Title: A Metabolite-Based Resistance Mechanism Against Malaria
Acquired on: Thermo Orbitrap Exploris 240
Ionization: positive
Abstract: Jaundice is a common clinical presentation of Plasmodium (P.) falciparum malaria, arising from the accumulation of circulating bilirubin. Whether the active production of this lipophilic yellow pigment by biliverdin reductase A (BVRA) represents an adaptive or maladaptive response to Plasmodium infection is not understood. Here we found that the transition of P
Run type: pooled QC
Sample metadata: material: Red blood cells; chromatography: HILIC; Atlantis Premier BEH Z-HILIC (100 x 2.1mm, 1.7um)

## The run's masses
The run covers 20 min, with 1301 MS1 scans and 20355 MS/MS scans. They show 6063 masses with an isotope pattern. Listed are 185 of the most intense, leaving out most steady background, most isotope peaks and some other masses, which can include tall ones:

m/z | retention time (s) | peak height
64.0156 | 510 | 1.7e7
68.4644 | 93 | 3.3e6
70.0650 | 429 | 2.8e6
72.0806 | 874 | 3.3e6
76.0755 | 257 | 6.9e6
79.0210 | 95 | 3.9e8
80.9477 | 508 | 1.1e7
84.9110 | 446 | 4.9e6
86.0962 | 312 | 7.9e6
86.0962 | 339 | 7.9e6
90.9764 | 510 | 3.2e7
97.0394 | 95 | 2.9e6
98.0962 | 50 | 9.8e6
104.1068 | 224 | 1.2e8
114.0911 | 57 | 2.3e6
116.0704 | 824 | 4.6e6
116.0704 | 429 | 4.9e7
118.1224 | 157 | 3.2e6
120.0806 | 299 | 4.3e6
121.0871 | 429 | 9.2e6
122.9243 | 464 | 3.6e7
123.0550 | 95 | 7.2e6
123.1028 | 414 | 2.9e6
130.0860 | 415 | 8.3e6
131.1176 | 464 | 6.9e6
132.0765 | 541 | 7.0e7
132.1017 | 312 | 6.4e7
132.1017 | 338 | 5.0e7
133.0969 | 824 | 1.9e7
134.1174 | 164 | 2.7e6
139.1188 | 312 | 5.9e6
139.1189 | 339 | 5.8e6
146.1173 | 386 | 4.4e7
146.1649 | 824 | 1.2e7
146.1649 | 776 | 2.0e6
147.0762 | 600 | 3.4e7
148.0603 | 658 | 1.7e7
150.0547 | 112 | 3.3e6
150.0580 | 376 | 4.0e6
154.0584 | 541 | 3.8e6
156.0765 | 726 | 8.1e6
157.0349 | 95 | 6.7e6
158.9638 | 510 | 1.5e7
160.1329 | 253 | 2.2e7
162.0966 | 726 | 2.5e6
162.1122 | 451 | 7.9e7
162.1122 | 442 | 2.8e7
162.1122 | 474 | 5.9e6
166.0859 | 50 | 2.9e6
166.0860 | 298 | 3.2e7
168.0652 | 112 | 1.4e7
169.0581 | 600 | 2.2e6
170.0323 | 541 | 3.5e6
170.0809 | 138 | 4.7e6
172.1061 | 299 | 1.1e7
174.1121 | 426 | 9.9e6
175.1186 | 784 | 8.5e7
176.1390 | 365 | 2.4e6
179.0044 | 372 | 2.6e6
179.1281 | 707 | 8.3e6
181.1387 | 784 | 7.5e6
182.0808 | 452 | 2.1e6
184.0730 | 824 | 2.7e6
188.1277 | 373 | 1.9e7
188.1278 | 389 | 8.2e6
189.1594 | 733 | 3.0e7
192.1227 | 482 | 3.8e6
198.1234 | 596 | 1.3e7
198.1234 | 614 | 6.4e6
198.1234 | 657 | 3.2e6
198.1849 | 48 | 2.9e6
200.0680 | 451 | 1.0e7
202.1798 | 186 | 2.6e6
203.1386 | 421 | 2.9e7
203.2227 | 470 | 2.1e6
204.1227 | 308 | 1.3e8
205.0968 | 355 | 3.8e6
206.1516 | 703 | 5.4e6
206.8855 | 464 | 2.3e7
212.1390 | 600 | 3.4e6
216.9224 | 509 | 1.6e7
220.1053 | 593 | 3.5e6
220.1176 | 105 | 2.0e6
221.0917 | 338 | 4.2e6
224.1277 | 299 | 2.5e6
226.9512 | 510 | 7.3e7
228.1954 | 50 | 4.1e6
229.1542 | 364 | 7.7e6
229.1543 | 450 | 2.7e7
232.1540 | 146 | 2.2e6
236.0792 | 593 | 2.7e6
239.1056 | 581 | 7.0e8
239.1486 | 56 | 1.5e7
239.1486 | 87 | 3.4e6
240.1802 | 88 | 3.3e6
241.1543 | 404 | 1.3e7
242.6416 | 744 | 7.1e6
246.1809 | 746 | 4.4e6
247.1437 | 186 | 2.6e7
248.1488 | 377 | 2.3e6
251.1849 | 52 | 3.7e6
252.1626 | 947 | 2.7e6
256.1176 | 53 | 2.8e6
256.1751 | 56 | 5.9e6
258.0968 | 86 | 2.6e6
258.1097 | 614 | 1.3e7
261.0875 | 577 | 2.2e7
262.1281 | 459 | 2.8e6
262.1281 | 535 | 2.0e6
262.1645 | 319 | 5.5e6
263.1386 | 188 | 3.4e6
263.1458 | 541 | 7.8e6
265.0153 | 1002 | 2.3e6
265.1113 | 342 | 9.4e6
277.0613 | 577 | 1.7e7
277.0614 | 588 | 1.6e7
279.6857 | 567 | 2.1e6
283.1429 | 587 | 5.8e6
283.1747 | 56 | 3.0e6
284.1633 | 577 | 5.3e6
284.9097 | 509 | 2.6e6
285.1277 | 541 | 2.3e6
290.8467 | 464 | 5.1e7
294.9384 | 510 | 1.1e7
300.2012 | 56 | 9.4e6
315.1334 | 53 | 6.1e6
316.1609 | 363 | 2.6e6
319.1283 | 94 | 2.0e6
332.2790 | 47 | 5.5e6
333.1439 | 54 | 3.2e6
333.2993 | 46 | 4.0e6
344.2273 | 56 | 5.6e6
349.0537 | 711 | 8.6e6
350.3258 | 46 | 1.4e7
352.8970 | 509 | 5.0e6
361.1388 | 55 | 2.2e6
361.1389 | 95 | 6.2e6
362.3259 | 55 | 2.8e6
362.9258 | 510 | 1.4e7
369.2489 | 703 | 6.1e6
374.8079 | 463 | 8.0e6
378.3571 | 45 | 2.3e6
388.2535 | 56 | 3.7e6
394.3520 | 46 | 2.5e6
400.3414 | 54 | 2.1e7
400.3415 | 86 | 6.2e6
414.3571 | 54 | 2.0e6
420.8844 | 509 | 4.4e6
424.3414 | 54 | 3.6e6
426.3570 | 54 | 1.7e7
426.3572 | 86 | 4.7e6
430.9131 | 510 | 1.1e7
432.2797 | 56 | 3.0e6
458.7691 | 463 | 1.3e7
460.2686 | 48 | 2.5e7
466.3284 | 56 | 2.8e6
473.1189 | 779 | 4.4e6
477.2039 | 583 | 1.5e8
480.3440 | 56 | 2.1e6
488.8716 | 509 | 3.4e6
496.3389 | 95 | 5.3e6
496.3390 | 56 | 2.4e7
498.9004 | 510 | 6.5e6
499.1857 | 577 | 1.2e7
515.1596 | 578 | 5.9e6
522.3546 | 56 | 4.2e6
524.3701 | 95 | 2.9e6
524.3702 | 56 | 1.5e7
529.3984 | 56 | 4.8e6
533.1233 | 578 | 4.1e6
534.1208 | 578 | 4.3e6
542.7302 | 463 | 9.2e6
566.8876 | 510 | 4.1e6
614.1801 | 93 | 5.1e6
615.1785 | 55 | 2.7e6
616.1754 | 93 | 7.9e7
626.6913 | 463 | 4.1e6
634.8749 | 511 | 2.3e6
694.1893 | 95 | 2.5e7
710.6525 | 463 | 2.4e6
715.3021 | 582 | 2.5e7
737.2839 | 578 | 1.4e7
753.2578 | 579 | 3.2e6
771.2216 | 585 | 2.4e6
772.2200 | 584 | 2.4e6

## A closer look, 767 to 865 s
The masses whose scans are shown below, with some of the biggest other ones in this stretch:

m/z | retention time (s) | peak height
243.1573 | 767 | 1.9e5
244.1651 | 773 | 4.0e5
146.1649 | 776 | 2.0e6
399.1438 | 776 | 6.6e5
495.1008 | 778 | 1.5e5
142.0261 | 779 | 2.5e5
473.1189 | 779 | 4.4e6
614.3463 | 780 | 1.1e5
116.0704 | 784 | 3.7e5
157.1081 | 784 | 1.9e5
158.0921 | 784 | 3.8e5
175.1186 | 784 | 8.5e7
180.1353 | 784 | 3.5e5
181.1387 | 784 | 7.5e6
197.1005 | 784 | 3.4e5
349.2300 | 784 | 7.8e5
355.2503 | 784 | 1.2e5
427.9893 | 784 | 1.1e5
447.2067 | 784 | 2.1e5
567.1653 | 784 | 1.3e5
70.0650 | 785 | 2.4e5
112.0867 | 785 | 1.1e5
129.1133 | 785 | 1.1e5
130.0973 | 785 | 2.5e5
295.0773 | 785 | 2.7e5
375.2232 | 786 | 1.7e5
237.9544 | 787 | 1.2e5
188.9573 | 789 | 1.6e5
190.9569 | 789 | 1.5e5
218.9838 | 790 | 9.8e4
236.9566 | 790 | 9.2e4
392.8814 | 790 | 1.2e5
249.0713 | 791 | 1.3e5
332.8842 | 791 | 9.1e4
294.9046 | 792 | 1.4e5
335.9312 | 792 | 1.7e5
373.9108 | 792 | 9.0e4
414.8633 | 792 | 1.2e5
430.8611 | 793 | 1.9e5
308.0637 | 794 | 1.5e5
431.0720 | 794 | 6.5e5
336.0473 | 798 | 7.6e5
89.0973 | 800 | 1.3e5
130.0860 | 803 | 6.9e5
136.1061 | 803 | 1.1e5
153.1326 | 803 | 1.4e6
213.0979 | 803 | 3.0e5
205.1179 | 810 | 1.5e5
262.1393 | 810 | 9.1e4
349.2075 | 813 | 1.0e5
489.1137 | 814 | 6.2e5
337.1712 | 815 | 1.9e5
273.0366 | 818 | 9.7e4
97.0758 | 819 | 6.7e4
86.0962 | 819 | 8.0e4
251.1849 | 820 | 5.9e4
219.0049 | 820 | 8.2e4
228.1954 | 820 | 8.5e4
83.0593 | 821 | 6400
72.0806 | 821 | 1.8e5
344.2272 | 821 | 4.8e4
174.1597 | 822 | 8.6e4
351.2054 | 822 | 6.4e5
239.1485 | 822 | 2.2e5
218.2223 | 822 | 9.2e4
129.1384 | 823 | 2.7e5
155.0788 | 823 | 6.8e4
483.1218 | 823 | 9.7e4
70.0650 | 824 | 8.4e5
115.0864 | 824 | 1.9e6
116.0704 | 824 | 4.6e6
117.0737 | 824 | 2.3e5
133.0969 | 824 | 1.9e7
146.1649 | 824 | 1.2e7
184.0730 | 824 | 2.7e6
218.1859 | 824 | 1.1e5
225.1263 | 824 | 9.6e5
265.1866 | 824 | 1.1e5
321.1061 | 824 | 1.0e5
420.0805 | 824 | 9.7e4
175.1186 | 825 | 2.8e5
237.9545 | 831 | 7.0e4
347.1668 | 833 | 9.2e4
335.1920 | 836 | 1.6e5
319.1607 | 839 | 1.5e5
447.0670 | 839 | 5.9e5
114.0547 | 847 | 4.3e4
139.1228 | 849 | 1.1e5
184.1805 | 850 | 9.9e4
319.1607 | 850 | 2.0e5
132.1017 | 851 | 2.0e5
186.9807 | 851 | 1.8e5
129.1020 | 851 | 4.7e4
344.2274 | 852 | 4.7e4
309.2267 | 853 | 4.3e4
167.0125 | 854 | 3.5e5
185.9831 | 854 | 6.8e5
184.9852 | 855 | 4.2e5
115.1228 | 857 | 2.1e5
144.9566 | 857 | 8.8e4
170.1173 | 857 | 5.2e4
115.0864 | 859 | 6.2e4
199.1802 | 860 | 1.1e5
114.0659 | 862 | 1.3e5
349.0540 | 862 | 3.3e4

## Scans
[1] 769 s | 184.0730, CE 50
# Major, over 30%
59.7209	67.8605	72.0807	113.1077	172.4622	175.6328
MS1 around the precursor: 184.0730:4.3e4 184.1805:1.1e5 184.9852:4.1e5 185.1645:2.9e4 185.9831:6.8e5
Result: Ion formula C5H15NO4P+; adduct and structure open. A better scan would help confirm this. Much of the strong signal is not assigned to this ion. The spectrum may be mixed.

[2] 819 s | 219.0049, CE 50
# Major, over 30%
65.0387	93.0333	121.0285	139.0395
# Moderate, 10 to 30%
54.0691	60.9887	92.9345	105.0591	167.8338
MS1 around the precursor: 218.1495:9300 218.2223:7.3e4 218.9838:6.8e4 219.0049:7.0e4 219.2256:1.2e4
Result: Ion formula C7H8O6P+; adduct and structure open.
Peak formulas, by exact mass: 65.0387 C5H5+; 93.0333 C6H5O+; 121.0285 C7H5O2+ loss of H3PO4; 139.0395 C7H7O3+ loss of HPO3

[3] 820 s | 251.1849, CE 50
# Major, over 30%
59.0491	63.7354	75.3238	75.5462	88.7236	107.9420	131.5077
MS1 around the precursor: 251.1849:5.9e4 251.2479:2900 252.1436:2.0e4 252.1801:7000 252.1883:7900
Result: Ion formula C12H27O5+; adduct and structure open. A better scan would help confirm this. Much of the strong signal is not assigned to this ion.

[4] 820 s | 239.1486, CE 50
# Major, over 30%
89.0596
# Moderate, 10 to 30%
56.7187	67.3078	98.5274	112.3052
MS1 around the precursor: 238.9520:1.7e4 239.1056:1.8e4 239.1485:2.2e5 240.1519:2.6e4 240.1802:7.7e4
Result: Ion formula C10H23O6+; adduct and structure open. A better scan would help confirm this.
Peak formulas, by exact mass: 89.0596 C4H9O2+
Candidates for C10H22O6 [M+H]+, with the chance of each: pentaethylene glycol, OCCOCCOCCOCCOCCO, p=41%; other, p=59%

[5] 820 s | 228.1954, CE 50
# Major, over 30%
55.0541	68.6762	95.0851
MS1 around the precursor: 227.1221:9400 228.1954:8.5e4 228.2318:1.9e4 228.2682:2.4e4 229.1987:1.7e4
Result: Ion formula C13H26NO2+; adduct and structure open. A better scan would help confirm this.
Peak formulas, by exact mass: 55.0541 C4H7+; 95.0851 C7H11+

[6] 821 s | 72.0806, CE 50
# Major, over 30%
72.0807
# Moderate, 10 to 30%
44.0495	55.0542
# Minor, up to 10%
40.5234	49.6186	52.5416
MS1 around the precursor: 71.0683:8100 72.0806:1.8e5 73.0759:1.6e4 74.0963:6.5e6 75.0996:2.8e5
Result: Ion C4H10N+, likely [M+H]+ of C4H9N; structure open.
Peak formulas, by exact mass: 44.0495 C2H6N+ loss of C2H4; 55.0542 C4H7+ loss of NH3; 72.0807 C4H10N+ precursor
Candidates for C4H9N [M+H]+, with the chance of each: Pyrrolidine, C1CCNC1, p=18%; butan-1-imine, CCCC=N, p=3%; other, p=79%

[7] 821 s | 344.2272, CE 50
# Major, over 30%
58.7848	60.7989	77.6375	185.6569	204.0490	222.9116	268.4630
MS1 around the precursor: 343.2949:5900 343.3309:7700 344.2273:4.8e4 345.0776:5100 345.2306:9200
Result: Ion formula probably C14H34NO8+. A better scan would help confirm this. Much of the strong signal is not assigned to this ion.

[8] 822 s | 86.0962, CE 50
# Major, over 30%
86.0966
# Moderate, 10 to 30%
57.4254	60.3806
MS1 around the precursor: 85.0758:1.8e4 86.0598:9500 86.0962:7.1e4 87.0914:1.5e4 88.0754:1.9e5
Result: Ion formula C5H12N+; adduct and structure open. A better scan would help confirm this.

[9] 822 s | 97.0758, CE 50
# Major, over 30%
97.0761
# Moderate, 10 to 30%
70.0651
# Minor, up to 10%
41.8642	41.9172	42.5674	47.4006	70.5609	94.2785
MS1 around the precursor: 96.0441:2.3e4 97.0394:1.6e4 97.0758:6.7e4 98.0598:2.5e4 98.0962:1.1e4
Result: Ion formula C5H9N2+; adduct and structure open. A better scan would help confirm this.

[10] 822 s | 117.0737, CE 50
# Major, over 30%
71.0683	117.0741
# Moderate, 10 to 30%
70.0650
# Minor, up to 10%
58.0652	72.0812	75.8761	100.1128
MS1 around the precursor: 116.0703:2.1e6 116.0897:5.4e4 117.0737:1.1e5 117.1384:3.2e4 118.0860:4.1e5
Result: Ion formula C5H10NO2+; adduct and structure open. What was isolated is the M+1 isotope of that ion.

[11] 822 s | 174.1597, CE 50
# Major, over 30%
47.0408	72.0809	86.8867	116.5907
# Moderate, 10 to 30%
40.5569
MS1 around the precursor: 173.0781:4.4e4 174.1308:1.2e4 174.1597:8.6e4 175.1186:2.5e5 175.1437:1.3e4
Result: Ion formula probably C8H20N3O+. Much of the strong signal is not assigned to this ion.

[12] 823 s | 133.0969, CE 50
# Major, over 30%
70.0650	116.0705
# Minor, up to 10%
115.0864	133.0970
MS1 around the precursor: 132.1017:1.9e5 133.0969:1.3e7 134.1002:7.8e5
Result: [M+H]+ of C5H12N2O2, probably Ornithine, NCCCC(N)C(=O)O.
Peak formulas, by exact mass: 70.0650 C4H8N+ loss of CH5NO2; 115.0864 C5H11N2O+ loss of H2O; 116.0705 C5H10NO2+ loss of NH3; 133.0970 C5H13N2O2+ precursor
Candidates for C5H12N2O2 [M+H]+, with the chance of each: Ornithine, NCCCC(N)C(=O)O, p=83%; other, p=17%

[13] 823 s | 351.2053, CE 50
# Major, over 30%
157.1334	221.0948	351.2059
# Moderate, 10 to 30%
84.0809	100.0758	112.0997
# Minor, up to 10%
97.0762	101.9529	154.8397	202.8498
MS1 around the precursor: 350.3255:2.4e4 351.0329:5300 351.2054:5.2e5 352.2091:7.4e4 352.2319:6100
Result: Tentative formulas, best first: C14H31N4O4S+ 0.80. The first would be C14H30N4O4S as [M+H]+. Assuming C14H31N4O4S+: fragment formulas: 221.0948 C8H17N2O3S+, 157.1334 C8H17N2O+, 100.0758 C5H10NO+, 97.0762 C5H9N2+, 84.0809 C5H10N+.

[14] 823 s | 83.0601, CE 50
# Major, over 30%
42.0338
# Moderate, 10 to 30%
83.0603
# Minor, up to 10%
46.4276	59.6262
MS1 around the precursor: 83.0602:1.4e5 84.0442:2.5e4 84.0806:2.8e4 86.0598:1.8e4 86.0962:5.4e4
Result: Ion formula C4H7N2+; adduct and structure open. A better scan would help confirm this.
Peak formulas, by exact mass: 42.0338 C2H4N+ loss of C2H3N; 83.0603 C4H7N2+ precursor

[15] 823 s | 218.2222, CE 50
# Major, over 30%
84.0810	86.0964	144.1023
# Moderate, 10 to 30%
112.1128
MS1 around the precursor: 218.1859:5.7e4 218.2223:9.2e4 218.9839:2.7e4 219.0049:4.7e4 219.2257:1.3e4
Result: Ion formula probably C11H28N3O+.
Peak formulas, by exact mass: 84.0810 C5H10N+; 86.0964 C5H12N+; 112.1128 C7H14N+

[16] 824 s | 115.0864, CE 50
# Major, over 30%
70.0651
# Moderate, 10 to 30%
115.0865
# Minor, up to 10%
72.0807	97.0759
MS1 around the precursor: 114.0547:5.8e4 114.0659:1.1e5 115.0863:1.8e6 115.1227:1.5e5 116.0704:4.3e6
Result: Comes out with scan 12, and together they fit one molecule, C5H12N2O2, as [M+H]+ there and [M+H-H2O]+ here. The ion is then C5H11N2O+.
Peak formulas, by exact mass: 70.0651 C4H8N+ loss of CH3NO; 72.0807 C4H10N+ loss of HNCO; 97.0759 C5H9N2+ loss of H2O; 115.0865 C5H11N2O+ precursor
Candidates, with the chance of each: 3-aminopiperidin-2-one, NC1CCCNC1=O as [M+H]+, p=34%; Ornithine, NCCCC(N)C(=O)O as [M+H-H2O]+, p=28%; prolinamide, NC(=O)C1CCCN1 as [M+H]+, p=7%; other, p=31%

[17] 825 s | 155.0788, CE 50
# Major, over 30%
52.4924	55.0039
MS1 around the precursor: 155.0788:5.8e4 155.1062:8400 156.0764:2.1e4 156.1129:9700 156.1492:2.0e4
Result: Comes out with scan 12, and the two masses fit one molecule, C5H12N2O2, as [M+H]+ there and [M+Na]+ here. That would make the ion C5H12N2NaO2+.

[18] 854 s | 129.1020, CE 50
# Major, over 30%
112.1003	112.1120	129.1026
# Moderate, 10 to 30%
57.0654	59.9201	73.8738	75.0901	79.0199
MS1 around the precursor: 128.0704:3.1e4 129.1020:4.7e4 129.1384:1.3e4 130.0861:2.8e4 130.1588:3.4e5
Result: Ion formula C6H13N2O+; adduct and structure open. A better scan would help confirm this.

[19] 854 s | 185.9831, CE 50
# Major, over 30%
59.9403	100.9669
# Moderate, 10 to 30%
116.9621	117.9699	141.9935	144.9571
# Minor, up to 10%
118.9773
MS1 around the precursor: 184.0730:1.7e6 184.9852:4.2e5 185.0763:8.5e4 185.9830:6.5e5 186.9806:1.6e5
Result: Likely inorganic or metal-containing ion.

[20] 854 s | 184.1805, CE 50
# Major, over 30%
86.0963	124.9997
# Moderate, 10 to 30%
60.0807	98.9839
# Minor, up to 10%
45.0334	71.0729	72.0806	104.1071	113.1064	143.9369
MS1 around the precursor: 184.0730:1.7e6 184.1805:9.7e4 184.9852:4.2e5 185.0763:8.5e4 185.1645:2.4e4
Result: Ion formula probably C10H22N3+. The spectrum may be mixed.
Peak formulas, by exact mass: 60.0807 C3H10N+; 72.0806 C4H10N+; 86.0963 C5H12N+ loss of C5H10N2

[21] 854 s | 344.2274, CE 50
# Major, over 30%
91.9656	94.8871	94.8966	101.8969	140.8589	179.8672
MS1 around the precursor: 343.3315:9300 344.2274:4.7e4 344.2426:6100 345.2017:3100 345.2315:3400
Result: Ion formula probably C14H34NO8+. A better scan would help confirm this. Much of the strong signal is not assigned to this ion.

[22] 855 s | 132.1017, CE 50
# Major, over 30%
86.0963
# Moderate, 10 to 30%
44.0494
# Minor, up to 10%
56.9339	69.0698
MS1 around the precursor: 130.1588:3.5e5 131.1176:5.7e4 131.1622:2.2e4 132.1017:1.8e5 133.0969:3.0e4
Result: [M+H]+ of C6H13NO2; probably Leucine, CC(C)CC(N)C(=O)O or a near isomer. Likely class: Carboxylic acids and derivatives.
Peak formulas, by exact mass: 44.0494 C2H6N+ loss of C4H8O2; 69.0698 C5H9+ loss of CH5NO2; 86.0963 C5H12N+ loss of CH2O2

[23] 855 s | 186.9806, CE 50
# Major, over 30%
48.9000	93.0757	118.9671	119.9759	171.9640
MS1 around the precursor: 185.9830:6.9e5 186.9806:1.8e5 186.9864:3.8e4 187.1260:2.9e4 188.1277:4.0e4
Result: Likely inorganic or metal-containing ion.

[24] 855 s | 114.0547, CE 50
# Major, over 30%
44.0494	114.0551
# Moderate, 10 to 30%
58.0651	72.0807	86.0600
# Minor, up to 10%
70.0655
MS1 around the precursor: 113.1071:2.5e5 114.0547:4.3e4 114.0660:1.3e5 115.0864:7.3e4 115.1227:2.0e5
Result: Ion formula C5H8NO2+; adduct and structure open. The spectrum may be mixed.
Peak formulas, by exact mass: 44.0494 C2H6N+ loss of C3H2O2; 58.0651 C3H8N+ loss of C2O2; 70.0655 C4H8N+ loss of CO2; 86.0600 C4H8NO+ loss of CO; 114.0551 C5H8NO2+ precursor
Candidates, with the chance of each: N-acetylalanine, CC(=O)NC(C)C(=O)O as [M+H-H2O]+, p=27%; 1-methylpyrrole-2,4-diol, Cn1cc(O)cc1O as [M+H]+, p=4%; other, p=69%

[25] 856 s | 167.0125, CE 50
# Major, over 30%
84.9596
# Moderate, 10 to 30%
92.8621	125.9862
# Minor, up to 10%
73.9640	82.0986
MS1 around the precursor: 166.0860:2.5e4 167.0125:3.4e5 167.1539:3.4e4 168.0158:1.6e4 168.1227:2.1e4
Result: Likely inorganic or metal-containing ion.

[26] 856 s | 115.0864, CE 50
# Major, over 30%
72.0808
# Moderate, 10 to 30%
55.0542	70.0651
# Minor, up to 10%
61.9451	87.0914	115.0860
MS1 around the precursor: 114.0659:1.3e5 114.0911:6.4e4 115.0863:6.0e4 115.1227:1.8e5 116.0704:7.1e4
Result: Ion C5H11N2O+, likely [M+H]+ of C5H10N2O; structure open. The spectrum may be mixed.
Peak formulas, by exact mass: 55.0542 C4H7+ loss of CH4N2O; 70.0651 C4H8N+ loss of CH3NO; 72.0808 C4H10N+ loss of HNCO; 87.0914 C4H11N2+ loss of CO; 115.0860 C5H11N2O+ precursor

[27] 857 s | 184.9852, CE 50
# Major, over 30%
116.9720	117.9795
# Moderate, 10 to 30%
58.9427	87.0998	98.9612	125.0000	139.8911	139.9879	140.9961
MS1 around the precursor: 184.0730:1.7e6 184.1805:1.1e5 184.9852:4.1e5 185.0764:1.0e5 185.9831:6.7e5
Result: Likely inorganic or metal-containing ion.

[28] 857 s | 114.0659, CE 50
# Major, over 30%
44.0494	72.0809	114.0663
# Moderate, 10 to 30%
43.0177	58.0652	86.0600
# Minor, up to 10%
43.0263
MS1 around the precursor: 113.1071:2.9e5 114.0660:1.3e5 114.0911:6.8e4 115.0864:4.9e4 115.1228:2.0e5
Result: [M+H]+ of C4H7N3O, probably Creatinine, CN1CC(=O)NC1=N. The spectrum may be mixed.
Peak formulas, by exact mass: 43.0177 C2H3O+ loss of C2H5N3; 44.0494 C2H6N+ loss of C2H2N2O; 58.0652 C3H8N+ loss of CN2O; 114.0663 C4H8N3O+ precursor
Candidates for C4H7N3O [M+H]+, with the chance of each: Creatinine, CN1CC(=O)NC1=N, p=87%; other, p=13%

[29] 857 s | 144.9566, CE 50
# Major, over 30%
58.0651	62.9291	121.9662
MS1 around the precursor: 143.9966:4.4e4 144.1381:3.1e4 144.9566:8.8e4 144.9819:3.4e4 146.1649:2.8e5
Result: Likely inorganic or metal-containing ion.

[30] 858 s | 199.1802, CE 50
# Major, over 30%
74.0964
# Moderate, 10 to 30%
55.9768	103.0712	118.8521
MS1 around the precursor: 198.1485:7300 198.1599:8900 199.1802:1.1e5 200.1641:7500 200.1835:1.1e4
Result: Ion C11H23N2O+, likely [M+H]+ of C11H22N2O; structure open.
Peak formulas, by exact mass: 74.0964 C4H12N+

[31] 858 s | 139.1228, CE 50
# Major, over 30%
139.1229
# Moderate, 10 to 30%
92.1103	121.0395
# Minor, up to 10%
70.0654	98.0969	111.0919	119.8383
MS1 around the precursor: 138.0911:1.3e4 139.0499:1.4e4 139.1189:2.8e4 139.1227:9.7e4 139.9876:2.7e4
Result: Ion formula C8H15N2+; adduct and structure open.

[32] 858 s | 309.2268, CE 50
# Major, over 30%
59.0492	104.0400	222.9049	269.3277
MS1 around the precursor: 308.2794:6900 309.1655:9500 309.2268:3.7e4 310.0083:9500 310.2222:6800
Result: Ion formula probably C15H33O6+. A better scan would help confirm this. Much of the strong signal is not assigned to this ion.

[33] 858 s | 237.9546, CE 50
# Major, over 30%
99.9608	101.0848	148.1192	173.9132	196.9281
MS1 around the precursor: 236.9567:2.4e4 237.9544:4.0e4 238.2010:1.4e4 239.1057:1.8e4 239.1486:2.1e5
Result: Likely inorganic or metal-containing ion.

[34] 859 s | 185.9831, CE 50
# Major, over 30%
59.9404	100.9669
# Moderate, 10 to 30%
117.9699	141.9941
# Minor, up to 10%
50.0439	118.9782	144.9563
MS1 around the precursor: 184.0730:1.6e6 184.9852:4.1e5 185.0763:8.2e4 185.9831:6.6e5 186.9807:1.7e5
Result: Likely inorganic or metal-containing ion.

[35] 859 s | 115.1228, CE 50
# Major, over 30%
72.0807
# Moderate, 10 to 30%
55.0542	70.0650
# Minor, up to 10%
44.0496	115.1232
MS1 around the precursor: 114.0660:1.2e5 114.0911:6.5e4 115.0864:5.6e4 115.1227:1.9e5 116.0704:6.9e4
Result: Ion C6H15N2+, likely [M+H]+ of C6H14N2; structure open.
Peak formulas, by exact mass: 44.0496 C2H6N+ loss of C4H9N; 55.0542 C4H7+ loss of C2H8N2; 70.0650 C4H8N+ loss of C2H7N; 72.0807 C4H10N+ loss of C2H5N; 115.1232 C6H15N2+ precursor
Candidates for C6H14N2 [M+H]+, with the chance of each: 2,4,5-trimethylimidazolidine, CC1NC(C)C(C)N1, p=5%; 2-methyl-1,3-diazepane, CC1NCCCCN1, p=4%; N'-ethenylbutane-1,4-diamine, C=CNCCCCN, p=4%; 2-(aziridin-1-yl)-2-methylpropan-1-amine, CC(C)(CN)N1CC1, p=3%; other, p=84%

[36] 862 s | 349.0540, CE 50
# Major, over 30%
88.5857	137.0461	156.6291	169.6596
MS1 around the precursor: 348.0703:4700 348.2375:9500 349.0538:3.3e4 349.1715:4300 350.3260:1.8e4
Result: Ion formula C10H14N4O8P+; adduct and structure open. A better scan would help confirm this. Much of the strong signal is not assigned to this ion.

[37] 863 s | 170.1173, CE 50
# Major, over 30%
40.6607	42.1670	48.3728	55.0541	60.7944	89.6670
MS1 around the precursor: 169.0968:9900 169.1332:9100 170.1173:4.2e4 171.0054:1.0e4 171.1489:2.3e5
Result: Ion formula C9H16NO2+; adduct and structure open. A better scan would help confirm this. Much of the strong signal is not assigned to this ion.

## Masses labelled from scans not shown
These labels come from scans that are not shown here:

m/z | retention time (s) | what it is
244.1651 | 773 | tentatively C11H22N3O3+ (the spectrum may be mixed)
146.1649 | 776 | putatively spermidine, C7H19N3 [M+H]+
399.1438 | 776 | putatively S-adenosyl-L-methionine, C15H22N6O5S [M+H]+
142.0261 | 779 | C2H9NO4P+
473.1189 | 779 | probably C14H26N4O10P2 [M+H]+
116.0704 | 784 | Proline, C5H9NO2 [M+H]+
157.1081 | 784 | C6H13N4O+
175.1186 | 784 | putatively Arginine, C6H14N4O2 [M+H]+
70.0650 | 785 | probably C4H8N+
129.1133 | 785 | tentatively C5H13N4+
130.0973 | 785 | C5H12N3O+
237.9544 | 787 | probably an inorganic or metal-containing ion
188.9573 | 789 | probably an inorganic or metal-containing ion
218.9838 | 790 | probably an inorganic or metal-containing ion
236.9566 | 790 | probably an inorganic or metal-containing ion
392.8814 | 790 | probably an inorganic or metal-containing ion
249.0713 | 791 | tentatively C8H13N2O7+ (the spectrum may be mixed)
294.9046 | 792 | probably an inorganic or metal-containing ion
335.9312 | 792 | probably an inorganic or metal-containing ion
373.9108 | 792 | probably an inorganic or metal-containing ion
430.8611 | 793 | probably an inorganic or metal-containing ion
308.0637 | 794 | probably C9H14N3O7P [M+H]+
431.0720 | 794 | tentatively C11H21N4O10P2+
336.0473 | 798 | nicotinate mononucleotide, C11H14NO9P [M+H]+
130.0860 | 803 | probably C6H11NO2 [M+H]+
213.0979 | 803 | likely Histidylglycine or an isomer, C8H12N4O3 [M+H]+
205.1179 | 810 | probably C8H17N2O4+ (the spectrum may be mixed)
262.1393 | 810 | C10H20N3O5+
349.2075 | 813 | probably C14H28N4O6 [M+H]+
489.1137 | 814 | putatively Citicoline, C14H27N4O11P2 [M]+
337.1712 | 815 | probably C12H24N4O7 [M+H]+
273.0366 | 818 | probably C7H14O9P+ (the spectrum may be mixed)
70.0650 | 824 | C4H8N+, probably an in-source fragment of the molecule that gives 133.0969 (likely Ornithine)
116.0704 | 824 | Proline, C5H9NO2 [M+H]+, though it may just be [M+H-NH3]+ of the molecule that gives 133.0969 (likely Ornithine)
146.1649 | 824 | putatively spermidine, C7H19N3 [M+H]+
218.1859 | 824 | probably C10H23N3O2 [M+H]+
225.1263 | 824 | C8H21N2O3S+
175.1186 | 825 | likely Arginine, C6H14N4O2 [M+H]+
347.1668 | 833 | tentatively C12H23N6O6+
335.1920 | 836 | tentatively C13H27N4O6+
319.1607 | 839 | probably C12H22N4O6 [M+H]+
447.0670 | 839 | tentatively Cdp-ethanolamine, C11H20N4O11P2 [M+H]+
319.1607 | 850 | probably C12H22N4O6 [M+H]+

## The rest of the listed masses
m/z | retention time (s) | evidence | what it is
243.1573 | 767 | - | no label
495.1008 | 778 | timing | probably [M+Na]+ of the molecule that gives 473.1189 (C14H26N4O10P2)
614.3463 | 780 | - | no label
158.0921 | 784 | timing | probably [M+H-NH3]+ of the molecule that gives 175.1186 (putatively Arginine)
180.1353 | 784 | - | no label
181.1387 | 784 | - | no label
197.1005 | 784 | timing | probably [M+Na]+ of the molecule that gives 175.1186 (putatively Arginine)
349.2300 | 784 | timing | probably [2M+H]+ of the molecule that gives 175.1186 (putatively Arginine)
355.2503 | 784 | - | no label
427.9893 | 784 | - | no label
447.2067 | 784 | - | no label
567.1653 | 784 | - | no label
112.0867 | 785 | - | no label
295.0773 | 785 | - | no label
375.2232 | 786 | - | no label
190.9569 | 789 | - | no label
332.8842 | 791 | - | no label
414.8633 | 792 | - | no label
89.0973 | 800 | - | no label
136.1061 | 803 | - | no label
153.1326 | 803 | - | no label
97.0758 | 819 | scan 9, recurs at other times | probably C5H9N2+ (perhaps background, or a peak's tail)
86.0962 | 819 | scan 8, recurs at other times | probably C5H12N+ (perhaps background, or a peak's tail)
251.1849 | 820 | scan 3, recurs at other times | probably C12H27O5+ (the spectrum may be mixed) (perhaps background, or a peak's tail)
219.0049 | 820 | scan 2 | C7H8O6P+
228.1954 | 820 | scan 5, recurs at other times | probably C13H26NO2+ (perhaps background, or a peak's tail)
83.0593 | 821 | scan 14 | probably C4H7N2+
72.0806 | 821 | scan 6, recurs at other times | probably C4H9N [M+H]+ (perhaps background, or a peak's tail)
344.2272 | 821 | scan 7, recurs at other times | tentatively C14H34NO8+ (the spectrum may be mixed) (perhaps background, or a peak's tail)
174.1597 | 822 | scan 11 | tentatively C8H20N3O+ (the spectrum may be mixed)
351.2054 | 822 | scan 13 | no label
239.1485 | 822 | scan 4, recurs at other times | probably C10H23O6+ (perhaps background, or a peak's tail)
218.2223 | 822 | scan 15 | tentatively C11H28N3O+
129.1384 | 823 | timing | probably [M+H-NH3]+ of the molecule that gives 146.1649 (putatively spermidine)
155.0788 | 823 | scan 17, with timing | probably [M+Na]+ of the molecule that gives 133.0969 (likely Ornithine)
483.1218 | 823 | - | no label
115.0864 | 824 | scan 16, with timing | probably [M+H-H2O]+ of the molecule that gives 133.0969 (likely Ornithine)
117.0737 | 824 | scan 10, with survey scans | probably an isotope peak of 116.0704
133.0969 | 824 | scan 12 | likely Ornithine, C5H12N2O2 [M+H]+
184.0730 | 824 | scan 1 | probably C5H15NO4P+ (the spectrum may be mixed)
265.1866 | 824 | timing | probably [2M+H]+ of the molecule that gives 133.0969 (likely Ornithine)
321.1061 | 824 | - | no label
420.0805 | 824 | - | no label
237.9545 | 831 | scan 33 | probably an inorganic or metal-containing ion
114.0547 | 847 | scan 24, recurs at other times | C5H8NO2+ (the spectrum may be mixed) (perhaps background, or a peak's tail)
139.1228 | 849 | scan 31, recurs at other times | probably C8H15N2+ (perhaps background, or a peak's tail)
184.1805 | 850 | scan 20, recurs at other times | tentatively C10H22N3+ (the spectrum may be mixed) (perhaps background, or a peak's tail)
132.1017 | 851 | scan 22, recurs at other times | likely Leucine or an isomer, C6H13NO2 [M+H]+ (perhaps background, or a peak's tail)
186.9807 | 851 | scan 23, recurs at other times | probably an inorganic or metal-containing ion (perhaps background, or a peak's tail)
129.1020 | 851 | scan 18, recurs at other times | probably C6H13N2O+ (perhaps background, or a peak's tail)
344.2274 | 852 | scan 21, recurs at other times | tentatively C14H34NO8+ (the spectrum may be mixed) (perhaps background, or a peak's tail)
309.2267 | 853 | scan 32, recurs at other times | tentatively C15H33O6+ (the spectrum may be mixed) (perhaps background, or a peak's tail)
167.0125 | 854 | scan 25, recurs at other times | probably an inorganic or metal-containing ion (perhaps background, or a peak's tail)
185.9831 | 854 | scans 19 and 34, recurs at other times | probably an inorganic or metal-containing ion (perhaps background, or a peak's tail)
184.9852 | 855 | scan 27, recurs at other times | probably an inorganic or metal-containing ion (perhaps background, or a peak's tail)
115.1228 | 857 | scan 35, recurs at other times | probably C6H14N2 [M+H]+ (perhaps background, or a peak's tail)
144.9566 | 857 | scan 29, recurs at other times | probably an inorganic or metal-containing ion (perhaps background, or a peak's tail)
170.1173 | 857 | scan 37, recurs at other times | probably C9H16NO2+ (the spectrum may be mixed) (perhaps background, or a peak's tail)
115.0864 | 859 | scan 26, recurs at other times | probably C5H10N2O [M+H]+ (the spectrum may be mixed) (perhaps background, or a peak's tail)
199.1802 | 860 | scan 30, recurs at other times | probably C11H22N2O [M+H]+ (perhaps background, or a peak's tail)
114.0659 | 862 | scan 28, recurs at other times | likely Creatinine, C4H7N3O [M+H]+ (the spectrum may be mixed) (perhaps background, or a peak's tail)
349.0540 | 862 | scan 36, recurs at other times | probably C10H14N4O8P+ (the spectrum may be mixed) (perhaps background, or a peak's tail)

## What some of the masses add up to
- At 779 s, 2 masses probably come from one molecule, C14H26N4O10P2: 473.1189 [M+H]+ and 495.1008 [M+Na]+.
- At 784 s, 4 masses probably come from one molecule, putatively Arginine (C6H14N4O2): 175.1186 [M+H]+, 197.1005 [M+Na]+, 349.2300 [2M+H]+ and 158.0921 [M+H-NH3]+.
- At 824 s, 5 masses probably come from one molecule, likely Ornithine (C5H12N2O2): 133.0969 [M+H]+, 155.0788 [M+Na]+, 115.0864 [M+H-H2O]+, 265.1866 [2M+H]+ and 70.0650 fragment.
- At 824 s, 2 masses probably come from one molecule, putatively spermidine (C7H19N3): 146.1649 [M+H]+ and 129.1384 [M+H-NH3]+.